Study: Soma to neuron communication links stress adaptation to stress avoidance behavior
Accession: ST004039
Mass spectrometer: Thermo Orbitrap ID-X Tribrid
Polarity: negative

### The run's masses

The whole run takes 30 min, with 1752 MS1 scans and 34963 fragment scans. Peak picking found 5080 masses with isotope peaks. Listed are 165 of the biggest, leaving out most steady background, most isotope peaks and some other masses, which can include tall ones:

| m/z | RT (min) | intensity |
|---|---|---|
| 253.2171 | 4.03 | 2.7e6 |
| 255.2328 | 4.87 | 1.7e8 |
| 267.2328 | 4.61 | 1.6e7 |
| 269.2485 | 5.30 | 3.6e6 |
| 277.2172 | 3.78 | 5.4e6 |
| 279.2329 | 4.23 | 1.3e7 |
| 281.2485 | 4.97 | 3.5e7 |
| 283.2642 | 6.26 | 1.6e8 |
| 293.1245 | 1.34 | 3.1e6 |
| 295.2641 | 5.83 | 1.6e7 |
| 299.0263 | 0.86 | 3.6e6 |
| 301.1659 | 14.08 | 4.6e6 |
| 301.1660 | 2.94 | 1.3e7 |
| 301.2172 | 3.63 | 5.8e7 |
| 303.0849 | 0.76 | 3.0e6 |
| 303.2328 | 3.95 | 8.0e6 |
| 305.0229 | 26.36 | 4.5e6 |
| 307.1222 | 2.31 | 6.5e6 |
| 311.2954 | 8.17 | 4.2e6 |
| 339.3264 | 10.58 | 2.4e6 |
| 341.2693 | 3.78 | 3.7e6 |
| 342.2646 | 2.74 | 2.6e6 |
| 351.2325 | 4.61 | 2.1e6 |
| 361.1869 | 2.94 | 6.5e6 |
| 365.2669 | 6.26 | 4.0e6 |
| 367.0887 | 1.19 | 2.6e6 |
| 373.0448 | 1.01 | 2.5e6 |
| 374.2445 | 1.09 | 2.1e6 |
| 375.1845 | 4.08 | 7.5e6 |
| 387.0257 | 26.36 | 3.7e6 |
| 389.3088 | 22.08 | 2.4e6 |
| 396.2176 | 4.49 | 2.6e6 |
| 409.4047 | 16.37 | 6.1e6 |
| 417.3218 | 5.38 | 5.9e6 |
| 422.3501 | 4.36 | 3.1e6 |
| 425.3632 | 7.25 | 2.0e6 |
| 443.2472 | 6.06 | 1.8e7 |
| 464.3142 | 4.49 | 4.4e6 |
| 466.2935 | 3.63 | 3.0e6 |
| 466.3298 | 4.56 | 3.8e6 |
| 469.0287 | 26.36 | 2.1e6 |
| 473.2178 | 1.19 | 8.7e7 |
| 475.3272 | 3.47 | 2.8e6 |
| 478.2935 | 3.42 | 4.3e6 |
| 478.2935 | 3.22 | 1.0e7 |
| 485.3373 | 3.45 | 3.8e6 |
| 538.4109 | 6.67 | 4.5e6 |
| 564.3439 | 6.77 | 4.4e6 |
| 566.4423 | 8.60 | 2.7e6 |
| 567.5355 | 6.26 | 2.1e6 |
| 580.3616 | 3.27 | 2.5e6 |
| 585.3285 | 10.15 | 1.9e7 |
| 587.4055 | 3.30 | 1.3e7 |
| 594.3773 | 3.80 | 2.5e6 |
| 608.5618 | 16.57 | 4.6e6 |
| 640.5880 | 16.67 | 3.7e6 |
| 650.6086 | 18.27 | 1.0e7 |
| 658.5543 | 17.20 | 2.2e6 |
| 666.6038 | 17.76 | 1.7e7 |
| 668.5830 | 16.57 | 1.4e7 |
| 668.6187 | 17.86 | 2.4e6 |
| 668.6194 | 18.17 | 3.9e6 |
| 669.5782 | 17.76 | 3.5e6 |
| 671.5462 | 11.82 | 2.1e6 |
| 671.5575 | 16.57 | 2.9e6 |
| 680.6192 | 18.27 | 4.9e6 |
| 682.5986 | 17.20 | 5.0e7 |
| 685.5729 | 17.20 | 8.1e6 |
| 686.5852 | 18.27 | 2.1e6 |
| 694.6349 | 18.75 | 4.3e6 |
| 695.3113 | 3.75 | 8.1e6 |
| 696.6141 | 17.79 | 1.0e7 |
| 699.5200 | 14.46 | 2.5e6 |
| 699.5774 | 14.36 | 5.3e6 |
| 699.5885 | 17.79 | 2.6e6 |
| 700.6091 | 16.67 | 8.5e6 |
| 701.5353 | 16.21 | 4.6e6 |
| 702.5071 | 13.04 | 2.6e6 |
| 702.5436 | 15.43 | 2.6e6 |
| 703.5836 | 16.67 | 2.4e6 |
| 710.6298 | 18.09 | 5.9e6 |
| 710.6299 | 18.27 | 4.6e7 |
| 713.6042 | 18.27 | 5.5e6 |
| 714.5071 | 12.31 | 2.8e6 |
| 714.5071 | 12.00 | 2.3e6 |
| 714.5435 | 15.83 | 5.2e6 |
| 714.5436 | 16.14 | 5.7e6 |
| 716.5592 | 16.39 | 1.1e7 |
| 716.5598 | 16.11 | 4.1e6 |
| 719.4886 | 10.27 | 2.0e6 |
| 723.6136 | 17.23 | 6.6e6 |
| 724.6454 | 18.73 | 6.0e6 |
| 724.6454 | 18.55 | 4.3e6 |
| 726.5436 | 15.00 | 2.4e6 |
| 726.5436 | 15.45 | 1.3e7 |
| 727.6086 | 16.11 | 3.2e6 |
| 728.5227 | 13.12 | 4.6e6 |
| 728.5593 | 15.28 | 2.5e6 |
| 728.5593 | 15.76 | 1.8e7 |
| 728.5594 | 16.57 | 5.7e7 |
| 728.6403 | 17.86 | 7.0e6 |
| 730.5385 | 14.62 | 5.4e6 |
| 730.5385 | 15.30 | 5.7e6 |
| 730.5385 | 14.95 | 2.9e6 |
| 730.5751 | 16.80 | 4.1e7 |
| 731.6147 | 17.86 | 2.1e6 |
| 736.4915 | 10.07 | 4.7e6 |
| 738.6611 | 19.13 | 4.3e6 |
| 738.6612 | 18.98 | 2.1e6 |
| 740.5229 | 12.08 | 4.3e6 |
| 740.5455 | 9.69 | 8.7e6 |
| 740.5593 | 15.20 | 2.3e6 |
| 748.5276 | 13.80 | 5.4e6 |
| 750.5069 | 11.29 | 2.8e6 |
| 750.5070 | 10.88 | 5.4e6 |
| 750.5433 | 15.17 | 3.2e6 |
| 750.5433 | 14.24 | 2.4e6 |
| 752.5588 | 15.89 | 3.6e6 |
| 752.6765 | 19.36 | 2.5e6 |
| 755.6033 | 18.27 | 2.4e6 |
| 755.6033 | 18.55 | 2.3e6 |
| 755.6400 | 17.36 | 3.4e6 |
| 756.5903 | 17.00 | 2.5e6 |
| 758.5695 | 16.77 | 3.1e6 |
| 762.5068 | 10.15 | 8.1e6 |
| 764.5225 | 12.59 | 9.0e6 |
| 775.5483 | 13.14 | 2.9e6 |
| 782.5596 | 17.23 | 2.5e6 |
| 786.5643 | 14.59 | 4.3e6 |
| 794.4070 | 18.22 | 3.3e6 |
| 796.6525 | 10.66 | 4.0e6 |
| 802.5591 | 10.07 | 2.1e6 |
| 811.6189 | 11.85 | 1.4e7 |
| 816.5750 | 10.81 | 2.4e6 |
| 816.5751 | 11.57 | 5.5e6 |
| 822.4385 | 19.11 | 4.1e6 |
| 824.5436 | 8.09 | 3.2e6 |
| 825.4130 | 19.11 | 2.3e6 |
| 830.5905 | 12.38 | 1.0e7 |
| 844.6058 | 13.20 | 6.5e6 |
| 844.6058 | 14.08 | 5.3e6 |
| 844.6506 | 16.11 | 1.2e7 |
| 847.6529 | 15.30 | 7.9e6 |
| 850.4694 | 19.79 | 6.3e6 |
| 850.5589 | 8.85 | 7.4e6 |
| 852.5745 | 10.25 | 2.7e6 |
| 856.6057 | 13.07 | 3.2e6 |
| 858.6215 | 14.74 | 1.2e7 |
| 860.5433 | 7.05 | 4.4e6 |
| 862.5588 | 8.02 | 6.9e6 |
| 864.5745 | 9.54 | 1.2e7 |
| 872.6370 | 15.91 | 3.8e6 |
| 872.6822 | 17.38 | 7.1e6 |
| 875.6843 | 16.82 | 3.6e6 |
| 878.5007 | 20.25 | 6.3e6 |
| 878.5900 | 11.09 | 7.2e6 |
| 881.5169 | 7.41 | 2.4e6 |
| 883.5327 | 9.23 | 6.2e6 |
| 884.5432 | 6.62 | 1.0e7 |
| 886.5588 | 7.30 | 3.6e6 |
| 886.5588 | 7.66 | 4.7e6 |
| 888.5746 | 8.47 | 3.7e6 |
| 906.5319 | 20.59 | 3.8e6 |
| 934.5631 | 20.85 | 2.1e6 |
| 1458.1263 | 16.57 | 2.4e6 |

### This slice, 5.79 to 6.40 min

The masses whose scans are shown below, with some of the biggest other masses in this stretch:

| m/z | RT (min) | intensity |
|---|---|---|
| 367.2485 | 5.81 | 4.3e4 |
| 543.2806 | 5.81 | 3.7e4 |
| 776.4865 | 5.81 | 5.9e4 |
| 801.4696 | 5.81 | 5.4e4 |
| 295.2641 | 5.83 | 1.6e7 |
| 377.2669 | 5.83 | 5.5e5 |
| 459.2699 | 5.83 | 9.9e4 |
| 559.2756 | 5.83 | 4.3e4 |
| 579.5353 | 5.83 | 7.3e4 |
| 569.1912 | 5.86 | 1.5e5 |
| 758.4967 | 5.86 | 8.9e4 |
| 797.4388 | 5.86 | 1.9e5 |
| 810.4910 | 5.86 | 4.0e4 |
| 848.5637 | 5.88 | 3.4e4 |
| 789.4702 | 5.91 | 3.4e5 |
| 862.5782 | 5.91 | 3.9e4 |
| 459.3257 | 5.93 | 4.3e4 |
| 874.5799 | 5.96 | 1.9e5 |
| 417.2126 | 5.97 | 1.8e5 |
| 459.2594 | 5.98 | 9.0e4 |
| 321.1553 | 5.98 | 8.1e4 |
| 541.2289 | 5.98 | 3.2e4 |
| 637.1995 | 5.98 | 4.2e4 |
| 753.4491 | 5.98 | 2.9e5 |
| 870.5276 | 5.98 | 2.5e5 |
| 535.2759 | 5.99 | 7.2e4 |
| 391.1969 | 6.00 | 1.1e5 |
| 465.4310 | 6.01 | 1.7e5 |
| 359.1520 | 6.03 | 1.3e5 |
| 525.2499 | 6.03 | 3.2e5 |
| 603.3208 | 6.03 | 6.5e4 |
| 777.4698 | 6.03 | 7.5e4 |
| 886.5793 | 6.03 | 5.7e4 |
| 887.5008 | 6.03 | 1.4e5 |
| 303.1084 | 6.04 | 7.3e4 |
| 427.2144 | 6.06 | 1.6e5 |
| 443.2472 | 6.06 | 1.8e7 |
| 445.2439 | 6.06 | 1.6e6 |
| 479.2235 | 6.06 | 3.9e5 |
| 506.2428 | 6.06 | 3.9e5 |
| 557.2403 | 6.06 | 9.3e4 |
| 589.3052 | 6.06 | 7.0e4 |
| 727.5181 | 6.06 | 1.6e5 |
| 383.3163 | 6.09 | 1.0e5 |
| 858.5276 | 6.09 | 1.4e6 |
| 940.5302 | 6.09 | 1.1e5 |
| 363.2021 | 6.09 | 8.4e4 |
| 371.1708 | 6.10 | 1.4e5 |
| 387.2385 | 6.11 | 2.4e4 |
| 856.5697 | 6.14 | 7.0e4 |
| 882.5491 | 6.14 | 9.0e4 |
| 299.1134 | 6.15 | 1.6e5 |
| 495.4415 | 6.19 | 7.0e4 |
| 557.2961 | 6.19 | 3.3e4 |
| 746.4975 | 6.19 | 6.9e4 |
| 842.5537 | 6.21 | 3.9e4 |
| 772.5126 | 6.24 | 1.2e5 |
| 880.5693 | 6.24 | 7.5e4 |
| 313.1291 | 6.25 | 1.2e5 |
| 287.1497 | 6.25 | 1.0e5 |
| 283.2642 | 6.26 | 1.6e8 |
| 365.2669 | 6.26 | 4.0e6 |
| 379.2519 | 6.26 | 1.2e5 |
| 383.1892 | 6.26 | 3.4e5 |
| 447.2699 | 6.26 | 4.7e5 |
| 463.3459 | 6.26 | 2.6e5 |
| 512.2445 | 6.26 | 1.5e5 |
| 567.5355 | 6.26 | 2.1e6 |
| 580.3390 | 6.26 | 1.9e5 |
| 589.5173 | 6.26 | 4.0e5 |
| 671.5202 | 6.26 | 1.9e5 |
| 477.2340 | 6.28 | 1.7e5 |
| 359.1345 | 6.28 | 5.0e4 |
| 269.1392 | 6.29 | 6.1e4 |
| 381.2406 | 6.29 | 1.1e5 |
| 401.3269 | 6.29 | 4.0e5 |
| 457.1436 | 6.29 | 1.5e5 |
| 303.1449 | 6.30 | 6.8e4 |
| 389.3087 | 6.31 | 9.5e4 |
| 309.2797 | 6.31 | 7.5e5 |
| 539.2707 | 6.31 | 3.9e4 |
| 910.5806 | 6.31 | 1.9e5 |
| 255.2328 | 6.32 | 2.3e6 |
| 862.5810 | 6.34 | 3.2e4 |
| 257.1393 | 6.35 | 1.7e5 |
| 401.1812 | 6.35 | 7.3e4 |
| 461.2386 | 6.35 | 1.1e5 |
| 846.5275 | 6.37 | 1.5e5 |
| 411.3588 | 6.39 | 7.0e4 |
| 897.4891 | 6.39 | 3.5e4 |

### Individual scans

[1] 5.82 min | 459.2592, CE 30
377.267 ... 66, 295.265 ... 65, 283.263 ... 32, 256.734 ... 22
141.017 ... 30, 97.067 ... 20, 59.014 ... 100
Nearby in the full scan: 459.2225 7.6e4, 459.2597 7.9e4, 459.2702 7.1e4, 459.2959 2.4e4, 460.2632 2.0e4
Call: Best ion formula, uncertain: C23H39O9-. Another ion of the same compound would help confirm this. The spectrum may be mixed.
Annotated peaks:
295.265 C19H35O2-
283.263 C18H35O2-
97.067 C6H9O-
59.014 C2H3O2-

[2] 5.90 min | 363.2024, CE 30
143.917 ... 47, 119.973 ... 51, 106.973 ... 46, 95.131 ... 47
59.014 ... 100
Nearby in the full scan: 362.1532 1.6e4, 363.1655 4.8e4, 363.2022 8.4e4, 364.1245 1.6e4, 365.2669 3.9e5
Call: Ion formula C17H31O8-; adduct and structure open. A better scan would help confirm this. Much of the strong signal is not assigned to this ion.

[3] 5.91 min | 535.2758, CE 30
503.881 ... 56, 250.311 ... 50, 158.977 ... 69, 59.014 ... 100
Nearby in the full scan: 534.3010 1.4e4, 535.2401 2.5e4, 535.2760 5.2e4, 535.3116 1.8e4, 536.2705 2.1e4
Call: Best ion formula, uncertain: C25H43O12-. Another ion of the same compound would help confirm this. Much of the strong signal is not assigned to this ion.

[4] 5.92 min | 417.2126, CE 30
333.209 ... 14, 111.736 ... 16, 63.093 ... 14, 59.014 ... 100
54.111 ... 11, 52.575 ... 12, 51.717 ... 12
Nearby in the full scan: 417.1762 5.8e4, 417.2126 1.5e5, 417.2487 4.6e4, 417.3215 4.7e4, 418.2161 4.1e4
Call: Best ion formula, uncertain: C20H33O9-. The spectrum may be mixed.
Annotated peaks:
59.014 C2H3O2-

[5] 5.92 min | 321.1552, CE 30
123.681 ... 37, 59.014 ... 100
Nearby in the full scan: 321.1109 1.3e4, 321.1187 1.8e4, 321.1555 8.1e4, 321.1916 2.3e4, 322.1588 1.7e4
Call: Ion formula C14H25O8-; adduct and structure open. A better scan would help confirm this.
Annotated peaks:
59.014 C2H3O2-

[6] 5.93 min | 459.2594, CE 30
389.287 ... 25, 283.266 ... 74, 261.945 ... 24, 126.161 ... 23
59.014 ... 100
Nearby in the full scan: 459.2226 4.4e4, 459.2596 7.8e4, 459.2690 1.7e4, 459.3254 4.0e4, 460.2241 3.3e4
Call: Best ion formula, uncertain: C23H39O9-. Another ion of the same compound would help confirm this. The spectrum may be mixed.

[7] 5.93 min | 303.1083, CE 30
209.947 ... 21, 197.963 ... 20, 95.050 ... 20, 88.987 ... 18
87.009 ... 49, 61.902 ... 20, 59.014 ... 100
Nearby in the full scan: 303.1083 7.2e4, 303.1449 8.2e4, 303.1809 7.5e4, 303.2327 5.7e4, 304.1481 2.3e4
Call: Best ion formula, uncertain: C13H19O8-. The spectrum may be mixed.
Annotated peaks:
95.050 C6H7O-
87.009 C3H3O3-
59.014 C2H3O2-

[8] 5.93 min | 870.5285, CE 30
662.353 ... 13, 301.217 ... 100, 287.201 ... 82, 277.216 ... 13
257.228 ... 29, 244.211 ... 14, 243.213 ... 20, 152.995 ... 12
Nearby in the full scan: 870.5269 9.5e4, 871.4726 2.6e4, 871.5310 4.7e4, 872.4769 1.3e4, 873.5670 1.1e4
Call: Best ion formula, uncertain: C49H77NO10P-.
Annotated peaks:
301.217 C20H29O2-
287.201 C19H27O2-
257.228 C19H29-
152.995 C3H6O5P-

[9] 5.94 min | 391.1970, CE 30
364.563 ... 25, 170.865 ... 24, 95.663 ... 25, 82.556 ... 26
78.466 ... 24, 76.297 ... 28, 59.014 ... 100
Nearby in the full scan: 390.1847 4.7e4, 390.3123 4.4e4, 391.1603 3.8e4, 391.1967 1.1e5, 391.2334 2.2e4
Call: Best ion formula, uncertain: C18H31O9-. A better scan would help confirm this. Much of the strong signal is not assigned to this ion.

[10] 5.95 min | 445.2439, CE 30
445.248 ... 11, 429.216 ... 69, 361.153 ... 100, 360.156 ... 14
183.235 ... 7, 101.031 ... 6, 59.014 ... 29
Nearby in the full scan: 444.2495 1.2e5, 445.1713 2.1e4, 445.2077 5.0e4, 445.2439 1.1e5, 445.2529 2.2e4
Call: Best ion formula, uncertain: C22H37O9-. A better scan would help confirm this. The spectrum may be mixed.

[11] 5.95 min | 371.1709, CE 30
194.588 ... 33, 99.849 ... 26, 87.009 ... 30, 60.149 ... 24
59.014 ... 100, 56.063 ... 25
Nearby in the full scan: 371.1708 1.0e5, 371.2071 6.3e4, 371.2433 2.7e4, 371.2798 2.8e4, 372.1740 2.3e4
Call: Ion formula C18H27O8-; adduct and structure open. The spectrum may be mixed.
Annotated peaks:
87.009 C3H3O3-
59.014 C2H3O2-

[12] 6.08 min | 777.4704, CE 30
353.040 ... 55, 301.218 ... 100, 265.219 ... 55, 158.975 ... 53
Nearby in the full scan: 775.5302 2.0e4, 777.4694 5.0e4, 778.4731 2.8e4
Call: Best ion formula, uncertain: C43H70O10P-.

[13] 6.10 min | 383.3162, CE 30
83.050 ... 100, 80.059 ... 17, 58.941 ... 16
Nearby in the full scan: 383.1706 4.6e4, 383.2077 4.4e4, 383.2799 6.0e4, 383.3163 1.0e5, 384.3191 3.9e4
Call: Likely formula C23H44O4 ([M-H]-, ion C23H43O4-). Likely class: Fatty Acyls. The spectrum may be mixed.
Annotated peaks:
83.050 C5H7O-

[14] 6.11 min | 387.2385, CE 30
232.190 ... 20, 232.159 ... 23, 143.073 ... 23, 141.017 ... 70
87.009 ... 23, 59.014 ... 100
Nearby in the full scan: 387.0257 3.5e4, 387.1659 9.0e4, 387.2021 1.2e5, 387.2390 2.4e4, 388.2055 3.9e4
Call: Ion formula C20H35O7-; adduct and structure open. Another ion of the same compound would help confirm this. The spectrum may be mixed.

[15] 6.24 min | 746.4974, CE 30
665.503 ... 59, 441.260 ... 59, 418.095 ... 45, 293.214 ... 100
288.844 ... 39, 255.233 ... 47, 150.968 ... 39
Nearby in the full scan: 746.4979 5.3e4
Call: Best ion formula, uncertain: C39H73NO10P-.

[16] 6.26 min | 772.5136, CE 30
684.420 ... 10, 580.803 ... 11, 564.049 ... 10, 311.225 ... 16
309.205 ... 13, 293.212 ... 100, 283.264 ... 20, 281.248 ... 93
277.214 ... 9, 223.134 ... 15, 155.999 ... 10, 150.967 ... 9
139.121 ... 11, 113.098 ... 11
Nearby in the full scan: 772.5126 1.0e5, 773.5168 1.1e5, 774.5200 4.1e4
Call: Level 3: C41H76NO10P | [M-H]- | PE 36:3;O2 or isomer. Compound class: phosphatidylethanolamine.
Annotated peaks:
311.225 C21H29NO-•
293.212 C18H29O3-
283.264 C18H35O2-
281.248 C18H33O2-
223.134 C13H19O3-
113.098 C7H13O-

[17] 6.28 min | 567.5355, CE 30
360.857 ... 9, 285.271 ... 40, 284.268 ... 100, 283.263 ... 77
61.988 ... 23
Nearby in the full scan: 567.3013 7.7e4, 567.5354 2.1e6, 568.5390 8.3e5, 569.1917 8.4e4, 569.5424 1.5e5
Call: Ion formula C36H71O4-; adduct and structure open. Much of the strong signal is not assigned to this ion.

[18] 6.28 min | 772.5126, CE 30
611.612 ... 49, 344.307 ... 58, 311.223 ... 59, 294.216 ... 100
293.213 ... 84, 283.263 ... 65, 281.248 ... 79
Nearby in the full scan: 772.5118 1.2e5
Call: Best ion formula, uncertain: C41H75NO10P-.
Annotated peaks:
311.223 C18H31O4-
293.213 C18H29O3-
283.263 C18H35O2-
281.248 C18H33O2-

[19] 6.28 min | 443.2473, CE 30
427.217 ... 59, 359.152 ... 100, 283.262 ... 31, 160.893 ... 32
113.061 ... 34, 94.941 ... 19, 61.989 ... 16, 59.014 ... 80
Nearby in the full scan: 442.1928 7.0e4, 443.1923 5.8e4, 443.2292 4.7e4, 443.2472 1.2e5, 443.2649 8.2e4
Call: Unknown. The spectrum may be mixed.

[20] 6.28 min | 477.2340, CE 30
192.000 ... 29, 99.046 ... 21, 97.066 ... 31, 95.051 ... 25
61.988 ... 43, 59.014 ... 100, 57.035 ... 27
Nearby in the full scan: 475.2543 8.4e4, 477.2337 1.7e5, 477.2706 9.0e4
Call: Ion formula C22H37O11-; adduct and structure open. A better scan would help confirm this.
Annotated peaks:
99.046 C5H7O2-
97.066 C6H9O-
95.051 C6H7O-
59.014 C2H3O2-
57.035 C3H5O-

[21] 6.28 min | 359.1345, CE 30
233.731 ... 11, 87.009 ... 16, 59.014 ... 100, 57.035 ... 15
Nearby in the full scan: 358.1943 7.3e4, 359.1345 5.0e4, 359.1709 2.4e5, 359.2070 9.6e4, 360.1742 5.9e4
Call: Ion formula C16H23O9-; adduct and structure open.
Annotated peaks:
87.009 C3H3O3-
59.014 C2H3O2-
57.035 C3H5O-

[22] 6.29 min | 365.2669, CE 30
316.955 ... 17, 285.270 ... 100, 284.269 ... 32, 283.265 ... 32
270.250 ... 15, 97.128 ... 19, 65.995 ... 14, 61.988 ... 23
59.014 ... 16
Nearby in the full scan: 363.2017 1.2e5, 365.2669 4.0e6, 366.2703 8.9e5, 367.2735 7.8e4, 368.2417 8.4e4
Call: Best ion formula, uncertain: C20H38NaO4-. Another ion of the same compound would help confirm this. Much of the strong signal is not assigned to this ion.

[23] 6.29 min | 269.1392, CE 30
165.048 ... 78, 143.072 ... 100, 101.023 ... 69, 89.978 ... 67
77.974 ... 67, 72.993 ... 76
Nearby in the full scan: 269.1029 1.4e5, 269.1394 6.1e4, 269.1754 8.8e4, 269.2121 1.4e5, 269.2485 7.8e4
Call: Best ion formula, uncertain: C14H21O5-. The spectrum may be mixed.

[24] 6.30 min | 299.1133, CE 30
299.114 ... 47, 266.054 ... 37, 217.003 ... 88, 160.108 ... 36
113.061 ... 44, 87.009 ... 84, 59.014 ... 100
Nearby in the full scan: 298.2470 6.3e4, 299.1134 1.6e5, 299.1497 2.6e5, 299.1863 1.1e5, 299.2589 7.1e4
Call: Ion formula C14H19O7-; adduct and structure open. A better scan would help confirm this. The spectrum may be mixed.
Annotated peaks:
299.114 C14H19O7- (precursor)
113.061 C6H9O2-
87.009 C3H3O3-
59.014 C2H3O2-

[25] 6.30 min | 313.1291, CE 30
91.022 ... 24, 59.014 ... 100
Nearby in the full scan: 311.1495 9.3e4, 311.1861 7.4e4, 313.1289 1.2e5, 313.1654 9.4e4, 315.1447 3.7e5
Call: Ion formula C15H21O7-; adduct and structure open. A better scan would help confirm this.
Annotated peaks:
59.014 C2H3O2-

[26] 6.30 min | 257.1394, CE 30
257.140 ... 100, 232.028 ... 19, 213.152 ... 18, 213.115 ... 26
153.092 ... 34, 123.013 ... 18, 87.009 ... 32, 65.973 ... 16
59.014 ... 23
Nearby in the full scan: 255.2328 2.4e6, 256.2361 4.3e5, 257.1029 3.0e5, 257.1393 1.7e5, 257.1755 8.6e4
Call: Ion formula C13H21O5-; adduct and structure open. A better scan would help confirm this. The spectrum may be mixed.

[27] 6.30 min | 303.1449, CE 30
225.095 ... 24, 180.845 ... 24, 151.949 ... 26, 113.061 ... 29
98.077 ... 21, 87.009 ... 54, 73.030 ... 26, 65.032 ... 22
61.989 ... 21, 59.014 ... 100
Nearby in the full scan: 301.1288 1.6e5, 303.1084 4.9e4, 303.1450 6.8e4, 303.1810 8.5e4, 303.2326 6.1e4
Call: Ion formula C14H23O7-; adduct and structure open. A better scan would help confirm this. The spectrum may be mixed.
Annotated peaks:
113.061 C6H9O2-
87.009 C3H3O3-
73.030 C3H5O2-
59.014 C2H3O2-

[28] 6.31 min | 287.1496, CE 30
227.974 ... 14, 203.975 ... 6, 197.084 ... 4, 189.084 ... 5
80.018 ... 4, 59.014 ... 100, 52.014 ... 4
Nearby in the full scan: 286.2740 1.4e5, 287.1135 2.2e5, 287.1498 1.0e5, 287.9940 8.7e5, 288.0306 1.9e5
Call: Best ion formula, uncertain: C14H23O6-. The spectrum may be mixed.
Annotated peaks:
59.014 C2H3O2-

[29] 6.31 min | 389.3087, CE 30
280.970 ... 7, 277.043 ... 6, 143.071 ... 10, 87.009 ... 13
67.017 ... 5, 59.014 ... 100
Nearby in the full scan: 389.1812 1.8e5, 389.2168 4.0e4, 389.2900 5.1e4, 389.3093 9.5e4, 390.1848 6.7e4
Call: Formula candidates: C22H45O3S-, score 0.31. The spectrum may be mixed.

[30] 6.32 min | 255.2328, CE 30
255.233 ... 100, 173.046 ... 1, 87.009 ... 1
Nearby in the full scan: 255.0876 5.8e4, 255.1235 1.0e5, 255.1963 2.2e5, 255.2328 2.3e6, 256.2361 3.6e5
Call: Best ion formula, uncertain: C16H31O2-. A better scan would help confirm this.

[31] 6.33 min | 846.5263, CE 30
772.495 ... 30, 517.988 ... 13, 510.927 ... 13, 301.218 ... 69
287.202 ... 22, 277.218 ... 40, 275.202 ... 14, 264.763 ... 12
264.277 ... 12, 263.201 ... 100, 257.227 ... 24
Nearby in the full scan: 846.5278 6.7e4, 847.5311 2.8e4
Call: PC 17:3_20:5, C45H74NO8P, [M+CH3COO]-; phosphatidylcholine by its class-specific fragments.
Annotated peaks:
287.202 C19H27O2-
277.218 C18H29O2-
275.202 C18H27O2-
263.201 C17H27O2-
257.227 C19H29-

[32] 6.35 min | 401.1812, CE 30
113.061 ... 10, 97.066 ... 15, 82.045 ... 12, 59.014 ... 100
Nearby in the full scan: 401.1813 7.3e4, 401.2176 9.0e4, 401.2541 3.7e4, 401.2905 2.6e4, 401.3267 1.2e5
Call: Ion formula C19H29O9-; adduct and structure open.
Annotated peaks:
113.061 C6H9O2-
97.066 C6H9O-
59.014 C2H3O2-

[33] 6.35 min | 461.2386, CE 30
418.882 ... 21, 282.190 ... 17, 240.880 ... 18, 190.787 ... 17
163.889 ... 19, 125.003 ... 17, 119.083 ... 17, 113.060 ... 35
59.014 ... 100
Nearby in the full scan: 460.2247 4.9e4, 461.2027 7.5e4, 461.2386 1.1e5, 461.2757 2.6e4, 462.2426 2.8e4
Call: Ion formula C22H37O10-; adduct and structure open.
Annotated peaks:
113.060 C6H9O2-
59.014 C2H3O2-

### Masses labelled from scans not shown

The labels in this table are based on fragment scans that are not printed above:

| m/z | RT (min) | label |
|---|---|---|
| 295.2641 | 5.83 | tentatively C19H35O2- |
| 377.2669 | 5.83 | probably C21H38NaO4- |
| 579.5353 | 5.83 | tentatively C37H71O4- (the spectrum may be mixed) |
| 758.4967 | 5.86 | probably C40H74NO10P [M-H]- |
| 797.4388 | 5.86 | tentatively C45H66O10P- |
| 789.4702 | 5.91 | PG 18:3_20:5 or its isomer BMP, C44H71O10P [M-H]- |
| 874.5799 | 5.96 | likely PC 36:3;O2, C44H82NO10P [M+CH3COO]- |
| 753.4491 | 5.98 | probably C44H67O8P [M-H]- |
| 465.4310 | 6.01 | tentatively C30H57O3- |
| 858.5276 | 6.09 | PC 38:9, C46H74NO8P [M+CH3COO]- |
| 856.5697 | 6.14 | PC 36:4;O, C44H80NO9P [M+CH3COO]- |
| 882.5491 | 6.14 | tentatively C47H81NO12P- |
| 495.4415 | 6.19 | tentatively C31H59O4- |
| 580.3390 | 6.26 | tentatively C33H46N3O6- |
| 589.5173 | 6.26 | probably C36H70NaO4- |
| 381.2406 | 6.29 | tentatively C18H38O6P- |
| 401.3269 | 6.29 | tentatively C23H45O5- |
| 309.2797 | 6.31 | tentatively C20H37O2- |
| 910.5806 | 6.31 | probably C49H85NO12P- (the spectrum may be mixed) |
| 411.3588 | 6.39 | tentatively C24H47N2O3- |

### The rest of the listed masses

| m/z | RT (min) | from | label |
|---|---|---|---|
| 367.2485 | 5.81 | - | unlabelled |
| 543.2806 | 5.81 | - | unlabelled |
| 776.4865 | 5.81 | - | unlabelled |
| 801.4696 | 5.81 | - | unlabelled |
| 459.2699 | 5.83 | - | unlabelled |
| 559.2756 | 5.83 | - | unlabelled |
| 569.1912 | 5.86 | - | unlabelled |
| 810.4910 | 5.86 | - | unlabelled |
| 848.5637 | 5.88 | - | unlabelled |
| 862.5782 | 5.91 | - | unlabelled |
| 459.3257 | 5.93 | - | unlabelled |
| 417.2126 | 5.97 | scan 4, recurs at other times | tentatively C20H33O9- (the spectrum may be mixed) (perhaps background, or a peak's tail) |
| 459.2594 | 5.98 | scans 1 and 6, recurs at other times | tentatively C23H39O9- (the spectrum may be mixed) (perhaps background, or a peak's tail) |
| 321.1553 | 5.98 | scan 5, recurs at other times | probably C14H25O8- (perhaps background, or a peak's tail) |
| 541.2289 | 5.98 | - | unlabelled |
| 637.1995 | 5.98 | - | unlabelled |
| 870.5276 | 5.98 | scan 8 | tentatively C49H77NO10P- |
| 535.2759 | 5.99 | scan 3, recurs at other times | tentatively C25H43O12- (the spectrum may be mixed) (perhaps background, or a peak's tail) |
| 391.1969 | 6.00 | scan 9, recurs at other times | tentatively C18H31O9- (the spectrum may be mixed) (perhaps background, or a peak's tail) |
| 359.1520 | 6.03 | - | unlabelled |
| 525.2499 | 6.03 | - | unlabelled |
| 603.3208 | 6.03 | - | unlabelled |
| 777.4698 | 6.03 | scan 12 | tentatively C43H70O10P- |
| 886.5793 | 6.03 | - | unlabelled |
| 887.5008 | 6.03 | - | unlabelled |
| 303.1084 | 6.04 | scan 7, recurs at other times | tentatively C13H19O8- (the spectrum may be mixed) (perhaps background, or a peak's tail) |
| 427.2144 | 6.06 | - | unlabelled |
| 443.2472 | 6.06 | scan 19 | unlabelled |
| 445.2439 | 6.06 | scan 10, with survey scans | probably an isotope peak of 443.2472, and not the ion that its scan alone suggests |
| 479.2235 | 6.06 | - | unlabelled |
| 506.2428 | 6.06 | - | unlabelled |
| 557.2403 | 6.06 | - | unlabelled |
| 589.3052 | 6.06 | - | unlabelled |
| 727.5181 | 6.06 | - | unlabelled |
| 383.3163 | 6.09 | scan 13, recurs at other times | probably C23H44O4 [M-H]- (the spectrum may be mixed) (perhaps background, or a peak's tail) |
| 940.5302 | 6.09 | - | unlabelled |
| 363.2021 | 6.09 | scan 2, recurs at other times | probably C17H31O8- (the spectrum may be mixed) (perhaps background, or a peak's tail) |
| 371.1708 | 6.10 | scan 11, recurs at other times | C18H27O8- (the spectrum may be mixed) (perhaps background, or a peak's tail) |
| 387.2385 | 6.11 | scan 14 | probably C20H35O7- (the spectrum may be mixed) |
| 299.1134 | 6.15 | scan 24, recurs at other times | probably C14H19O7- (the spectrum may be mixed) (perhaps background, or a peak's tail) |
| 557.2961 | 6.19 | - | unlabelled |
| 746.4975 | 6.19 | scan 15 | tentatively C39H73NO10P- |
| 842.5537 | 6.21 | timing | probably [M+HCOO]- of the molecule that gives 856.5697 (PC 36:4;O) |
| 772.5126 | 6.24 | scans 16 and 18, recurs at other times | tentatively PE 36:3;O2 or an isomer, C41H76NO10P [M-H]- (perhaps background, or a peak's tail) |
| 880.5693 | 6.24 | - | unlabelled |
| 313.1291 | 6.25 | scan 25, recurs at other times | probably C15H21O7- (perhaps background, or a peak's tail) |
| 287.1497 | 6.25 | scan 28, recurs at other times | tentatively C14H23O6- (the spectrum may be mixed) (perhaps background, or a peak's tail) |
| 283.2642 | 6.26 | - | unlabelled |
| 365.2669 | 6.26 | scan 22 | tentatively C20H38NaO4- (the spectrum may be mixed) |
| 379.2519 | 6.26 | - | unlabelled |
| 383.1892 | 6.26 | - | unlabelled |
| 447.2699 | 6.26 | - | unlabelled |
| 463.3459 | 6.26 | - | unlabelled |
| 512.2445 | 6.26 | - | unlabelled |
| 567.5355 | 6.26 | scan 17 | probably C36H71O4- (the spectrum may be mixed) |
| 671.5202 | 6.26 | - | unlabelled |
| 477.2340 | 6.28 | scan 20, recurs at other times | probably C22H37O11- (perhaps background, or a peak's tail) |
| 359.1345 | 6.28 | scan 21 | C16H23O9- |
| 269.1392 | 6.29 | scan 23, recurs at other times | tentatively C14H21O5- (the spectrum may be mixed) (perhaps background, or a peak's tail) |
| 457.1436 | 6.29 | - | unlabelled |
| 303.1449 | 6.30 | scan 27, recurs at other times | probably C14H23O7- (the spectrum may be mixed) (perhaps background, or a peak's tail) |
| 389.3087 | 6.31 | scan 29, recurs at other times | unlabelled (perhaps background, or a peak's tail) |
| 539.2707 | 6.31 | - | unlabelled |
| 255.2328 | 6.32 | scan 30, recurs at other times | tentatively C16H31O2- (perhaps background, or a peak's tail) |
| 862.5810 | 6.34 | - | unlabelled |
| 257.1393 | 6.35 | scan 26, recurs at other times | probably C13H21O5- (the spectrum may be mixed) (perhaps background, or a peak's tail) |
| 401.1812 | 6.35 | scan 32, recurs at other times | C19H29O9- (perhaps background, or a peak's tail) |
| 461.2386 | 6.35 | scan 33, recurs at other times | C22H37O10- (perhaps background, or a peak's tail) |
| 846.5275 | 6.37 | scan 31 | PC 17:3_20:5, C45H74NO8P [M+CH3COO]- |
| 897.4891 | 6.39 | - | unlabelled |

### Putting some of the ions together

- At 6.14 min, 2 masses probably come from one molecule, PC 36:4;O (C44H80NO9P): 856.5697 [M+CH3COO]- and 842.5537 [M+HCOO]-.